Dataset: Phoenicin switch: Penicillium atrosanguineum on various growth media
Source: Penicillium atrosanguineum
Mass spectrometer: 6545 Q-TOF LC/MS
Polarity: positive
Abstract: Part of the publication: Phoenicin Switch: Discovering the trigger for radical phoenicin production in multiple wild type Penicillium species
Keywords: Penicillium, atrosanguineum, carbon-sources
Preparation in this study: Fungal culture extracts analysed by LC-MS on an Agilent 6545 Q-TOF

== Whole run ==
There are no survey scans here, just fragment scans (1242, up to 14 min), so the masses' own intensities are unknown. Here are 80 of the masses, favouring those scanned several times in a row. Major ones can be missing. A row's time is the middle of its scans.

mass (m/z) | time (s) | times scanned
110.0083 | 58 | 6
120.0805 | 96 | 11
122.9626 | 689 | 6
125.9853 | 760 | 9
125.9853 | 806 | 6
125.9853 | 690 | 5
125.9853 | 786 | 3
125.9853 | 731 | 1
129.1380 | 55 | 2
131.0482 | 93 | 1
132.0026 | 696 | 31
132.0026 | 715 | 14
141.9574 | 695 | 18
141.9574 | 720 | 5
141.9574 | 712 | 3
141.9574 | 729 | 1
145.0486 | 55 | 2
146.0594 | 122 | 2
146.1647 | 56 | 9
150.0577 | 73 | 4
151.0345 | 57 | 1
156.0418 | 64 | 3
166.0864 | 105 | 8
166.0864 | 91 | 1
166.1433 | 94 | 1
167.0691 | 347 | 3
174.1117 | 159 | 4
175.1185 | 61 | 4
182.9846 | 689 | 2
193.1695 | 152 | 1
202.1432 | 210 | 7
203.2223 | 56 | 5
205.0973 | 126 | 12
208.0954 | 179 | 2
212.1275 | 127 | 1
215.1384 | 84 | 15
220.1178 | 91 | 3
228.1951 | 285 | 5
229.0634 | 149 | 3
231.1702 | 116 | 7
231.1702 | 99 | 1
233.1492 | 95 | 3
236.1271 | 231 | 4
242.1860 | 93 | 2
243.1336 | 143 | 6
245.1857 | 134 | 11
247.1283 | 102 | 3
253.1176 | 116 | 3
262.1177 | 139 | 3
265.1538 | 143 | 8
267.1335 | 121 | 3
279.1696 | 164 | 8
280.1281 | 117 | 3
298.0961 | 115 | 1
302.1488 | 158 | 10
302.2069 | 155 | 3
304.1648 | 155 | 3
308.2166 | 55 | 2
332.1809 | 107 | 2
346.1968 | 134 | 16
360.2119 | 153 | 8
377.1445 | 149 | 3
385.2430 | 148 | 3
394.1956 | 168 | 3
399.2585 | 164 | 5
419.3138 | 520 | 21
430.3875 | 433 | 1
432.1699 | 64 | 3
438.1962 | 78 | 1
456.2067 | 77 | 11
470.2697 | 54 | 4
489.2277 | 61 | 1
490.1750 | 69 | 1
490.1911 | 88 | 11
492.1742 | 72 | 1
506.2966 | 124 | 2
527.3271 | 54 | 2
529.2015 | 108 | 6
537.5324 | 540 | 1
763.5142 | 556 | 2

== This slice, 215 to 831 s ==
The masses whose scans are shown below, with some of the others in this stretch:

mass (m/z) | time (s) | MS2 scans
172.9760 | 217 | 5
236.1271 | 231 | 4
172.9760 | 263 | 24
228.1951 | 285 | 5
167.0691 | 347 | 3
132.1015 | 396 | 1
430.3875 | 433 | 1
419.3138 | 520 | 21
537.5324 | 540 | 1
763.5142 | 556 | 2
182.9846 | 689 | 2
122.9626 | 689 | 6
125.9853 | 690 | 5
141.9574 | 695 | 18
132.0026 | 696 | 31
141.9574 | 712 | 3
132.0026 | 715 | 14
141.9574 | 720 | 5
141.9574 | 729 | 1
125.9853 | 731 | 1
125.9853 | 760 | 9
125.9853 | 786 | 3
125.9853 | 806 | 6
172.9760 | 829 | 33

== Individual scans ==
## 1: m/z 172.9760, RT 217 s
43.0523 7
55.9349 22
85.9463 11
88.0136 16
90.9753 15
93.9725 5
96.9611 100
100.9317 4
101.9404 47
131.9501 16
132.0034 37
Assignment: Reads as inorganic or metal-containing ion.

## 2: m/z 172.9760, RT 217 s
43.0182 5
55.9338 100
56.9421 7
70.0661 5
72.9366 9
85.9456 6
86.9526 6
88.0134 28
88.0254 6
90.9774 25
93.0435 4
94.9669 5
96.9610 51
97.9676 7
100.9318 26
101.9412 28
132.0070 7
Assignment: Reads as inorganic or metal-containing ion.

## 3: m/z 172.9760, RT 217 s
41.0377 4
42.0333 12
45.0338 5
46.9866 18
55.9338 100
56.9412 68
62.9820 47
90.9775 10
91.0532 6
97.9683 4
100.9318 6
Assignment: Reads as inorganic or metal-containing ion.

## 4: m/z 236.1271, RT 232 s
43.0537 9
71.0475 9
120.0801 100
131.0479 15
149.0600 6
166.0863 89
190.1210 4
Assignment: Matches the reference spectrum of Phe-C4:0. Formula C13H17NO3, ion [M+H]+, structure CCCC(=O)NC(Cc1ccccc1)C(=O)O.
Fragment ions: 166.0863: C9H12NO2+ (piece *NC(Cc1ccccc1)C(=O)O); 149.0600: C9H9O2+ (piece *C(Cc1ccccc1)C(=O)O); 120.0801: C8H10N+ phenylalanine immonium

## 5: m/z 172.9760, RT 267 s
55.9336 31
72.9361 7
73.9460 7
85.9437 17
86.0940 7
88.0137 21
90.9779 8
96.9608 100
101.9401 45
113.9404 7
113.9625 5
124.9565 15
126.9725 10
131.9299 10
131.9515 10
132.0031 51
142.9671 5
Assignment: Reads as inorganic or metal-containing ion.

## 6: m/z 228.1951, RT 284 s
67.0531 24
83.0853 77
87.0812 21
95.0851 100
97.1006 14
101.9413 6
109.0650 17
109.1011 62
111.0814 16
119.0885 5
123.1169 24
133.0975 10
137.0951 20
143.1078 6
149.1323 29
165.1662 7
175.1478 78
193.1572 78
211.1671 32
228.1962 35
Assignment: Ion formula C13H26NO2+; adduct and structure open.
Fragment ions: 228.1962: precursor; 175.1478: C13H19+ (loss of 2 H2O + NH3); 149.1323: C11H17+; 123.1169: C9H15+; 111.0814: C7H11O+; 109.1011: C8H13+; 109.0650: C7H9O+; 97.1006: C7H13+; 95.0851: C7H11+; 87.0812: C5H11O+; 83.0853: C6H11+

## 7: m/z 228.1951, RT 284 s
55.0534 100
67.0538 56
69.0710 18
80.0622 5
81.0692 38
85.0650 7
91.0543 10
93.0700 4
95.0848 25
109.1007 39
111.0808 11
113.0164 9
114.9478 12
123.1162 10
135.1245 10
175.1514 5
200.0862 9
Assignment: Ion formula C13H26NO2+; adduct and structure open.
Fragment ions: 123.1162: C9H15+; 111.0808: C7H11O+; 109.1007: C8H13+; 95.0848: C7H11+; 93.0700: C7H9+; 91.0543: C7H7+; 85.0650: C5H9O+; 81.0692: C6H9+; 67.0538: C5H7+; 55.0534: C4H7+

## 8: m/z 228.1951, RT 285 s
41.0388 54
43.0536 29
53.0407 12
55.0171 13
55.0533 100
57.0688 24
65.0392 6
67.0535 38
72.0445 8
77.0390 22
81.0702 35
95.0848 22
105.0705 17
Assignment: Ion formula C13H26NO2+; adduct and structure open.
Fragment ions: 105.0705: C8H9+; 95.0848: C7H11+; 81.0702: C6H9+; 77.0390: C6H5+; 72.0445: C3H6NO+; 67.0535: C5H7+; 65.0392: C5H5+; 55.0533: C4H7+; 55.0171: C3H3O+; 43.0536: C3H7+; 41.0388: C3H5+

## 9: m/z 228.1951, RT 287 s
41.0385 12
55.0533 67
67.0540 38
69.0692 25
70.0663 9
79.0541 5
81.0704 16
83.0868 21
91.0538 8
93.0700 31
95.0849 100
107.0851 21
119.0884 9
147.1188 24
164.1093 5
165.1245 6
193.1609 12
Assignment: Ion formula C13H26NO2+; adduct and structure open.
Fragment ions: 107.0851: C8H11+; 95.0849: C7H11+; 93.0700: C7H9+; 91.0538: C7H7+; 81.0704: C6H9+; 79.0541: C6H7+; 69.0692: C5H9+; 67.0540: C5H7+; 55.0533: C4H7+; 41.0385: C3H5+

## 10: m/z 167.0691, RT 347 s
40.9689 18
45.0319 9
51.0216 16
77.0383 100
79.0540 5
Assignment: Ion C9H11O3+, likely [M+H]+ of C9H10O3; structure open.
Fragment ions: 79.0540: C6H7+ (loss of C3H4O3); 77.0383: C6H5+ (loss of C3H6O3)
Structure candidates for C9H10O3 [M+H]+, most likely first: 3-phenyllactic acid, O=C(O)C(O)Cc1ccccc1: 0.13; not listed: 0.87

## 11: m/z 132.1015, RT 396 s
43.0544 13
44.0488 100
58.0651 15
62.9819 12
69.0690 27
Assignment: Ion C6H14NO2+, likely [M+H]+ of C6H13NO2; structure open.
Fragment ions: 69.0690: C5H9+ (loss of CH5NO2); 58.0651: C3H8N+ (loss of C3H6O2); 44.0488: C2H6N+ (loss of C4H8O2); 43.0544: C3H7+ (loss of C3H7NO2)
Structure candidates for C6H13NO2 [M+H]+, most likely first: Isoleucine, CCC(C)C(N)C(=O)O: 0.26; Leucine, CC(C)CC(N)C(=O)O: 0.23; not listed: 0.51

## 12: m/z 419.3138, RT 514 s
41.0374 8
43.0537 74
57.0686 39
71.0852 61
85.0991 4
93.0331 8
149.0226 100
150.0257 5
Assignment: Ion C26H43O4+, likely [M+H]+ of C26H42O4; structure open. Likely class: Benzene and substituted derivatives.
Fragment ions: 149.0226: C8H5O3+; 93.0331: C6H5O+; 71.0852: C5H11+; 43.0537: C3H7+

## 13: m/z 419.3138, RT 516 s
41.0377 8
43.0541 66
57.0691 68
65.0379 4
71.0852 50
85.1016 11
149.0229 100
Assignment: Ion C26H43O4+, likely [M+H]+ of C26H42O4; structure open. Likely class: Benzene and substituted derivatives.
Fragment ions: 149.0229: C8H5O3+; 85.1016: C6H13+; 71.0852: C5H11+; 65.0379: C5H5+; 57.0691: C4H9+; 43.0541: C3H7+; 41.0377: C3H5+

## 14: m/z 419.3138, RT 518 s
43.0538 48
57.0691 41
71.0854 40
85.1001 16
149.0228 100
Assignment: Ion C26H43O4+, likely [M+H]+ of C26H42O4; structure open. Likely class: Benzene and substituted derivatives.
Fragment ions: 149.0228: C8H5O3+; 71.0854: C5H11+; 57.0691: C4H9+; 43.0538: C3H7+

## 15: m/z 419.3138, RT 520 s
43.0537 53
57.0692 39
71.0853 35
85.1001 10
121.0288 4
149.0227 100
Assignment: Ion C26H43O4+, likely [M+H]+ of C26H42O4; structure open. Likely class: Benzene and substituted derivatives.
Fragment ions: 149.0227: C8H5O3+; 121.0288: C7H5O2+; 71.0853: C5H11+; 57.0692: C4H9+; 43.0537: C3H7+

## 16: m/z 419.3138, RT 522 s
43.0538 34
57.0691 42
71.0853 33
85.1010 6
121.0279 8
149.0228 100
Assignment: Ion C26H43O4+, likely [M+H]+ of C26H42O4; structure open. Likely class: Benzene and substituted derivatives.
Fragment ions: 149.0228: C8H5O3+; 121.0279: C7H5O2+; 85.1010: C6H13+; 71.0853: C5H11+; 57.0691: C4H9+; 43.0538: C3H7+

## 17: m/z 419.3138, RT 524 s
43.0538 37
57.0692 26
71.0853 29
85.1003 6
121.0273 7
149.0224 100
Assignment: Ion C26H43O4+, likely [M+H]+ of C26H42O4; structure open. Likely class: Benzene and substituted derivatives.
Fragment ions: 149.0224: C8H5O3+; 85.1003: C6H13+; 71.0853: C5H11+; 57.0692: C4H9+; 43.0538: C3H7+

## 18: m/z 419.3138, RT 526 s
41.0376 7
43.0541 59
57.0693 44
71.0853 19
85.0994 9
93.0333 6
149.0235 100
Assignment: Ion C26H43O4+, likely [M+H]+ of C26H42O4; structure open. Likely class: Benzene and substituted derivatives.
Fragment ions: 149.0235: C8H5O3+; 93.0333: C6H5O+; 71.0853: C5H11+; 57.0693: C4H9+; 43.0541: C3H7+; 41.0376: C3H5+

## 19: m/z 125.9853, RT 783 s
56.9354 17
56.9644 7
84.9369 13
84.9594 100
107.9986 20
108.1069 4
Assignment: Reads as inorganic or metal-containing ion.

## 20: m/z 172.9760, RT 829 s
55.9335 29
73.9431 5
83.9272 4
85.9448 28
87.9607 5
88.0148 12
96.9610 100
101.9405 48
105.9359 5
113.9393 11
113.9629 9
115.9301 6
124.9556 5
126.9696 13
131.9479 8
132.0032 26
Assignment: Reads as inorganic or metal-containing ion.

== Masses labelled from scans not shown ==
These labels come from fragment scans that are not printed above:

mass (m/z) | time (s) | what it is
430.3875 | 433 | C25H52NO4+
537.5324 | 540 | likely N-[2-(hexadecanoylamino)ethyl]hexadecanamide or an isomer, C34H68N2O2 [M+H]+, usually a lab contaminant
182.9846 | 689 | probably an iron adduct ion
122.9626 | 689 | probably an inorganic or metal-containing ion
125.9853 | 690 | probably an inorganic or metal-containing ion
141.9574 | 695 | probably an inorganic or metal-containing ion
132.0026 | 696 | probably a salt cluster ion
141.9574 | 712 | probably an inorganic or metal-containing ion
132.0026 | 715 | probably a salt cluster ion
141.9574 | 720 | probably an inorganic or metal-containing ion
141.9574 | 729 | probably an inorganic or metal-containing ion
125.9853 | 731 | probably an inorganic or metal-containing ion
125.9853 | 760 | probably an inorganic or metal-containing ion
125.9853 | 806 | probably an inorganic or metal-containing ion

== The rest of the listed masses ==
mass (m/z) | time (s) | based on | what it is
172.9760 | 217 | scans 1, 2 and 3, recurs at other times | probably an inorganic or metal-containing ion (perhaps background, or a peak's tail)
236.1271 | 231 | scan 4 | putatively Phe-C4:0, C13H17NO3 [M+H]+
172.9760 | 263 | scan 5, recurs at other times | probably an inorganic or metal-containing ion (perhaps background, or a peak's tail)
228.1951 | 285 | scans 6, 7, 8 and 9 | C13H26NO2+
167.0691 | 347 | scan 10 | probably C9H10O3 [M+H]+
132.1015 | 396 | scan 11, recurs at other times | probably C6H13NO2 [M+H]+ (perhaps background, or a peak's tail)
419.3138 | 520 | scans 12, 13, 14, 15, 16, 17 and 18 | probably C26H42O4 [M+H]+
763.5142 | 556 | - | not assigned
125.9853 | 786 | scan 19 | probably an inorganic or metal-containing ion
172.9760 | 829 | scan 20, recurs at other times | probably an inorganic or metal-containing ion (perhaps background, or a peak's tail)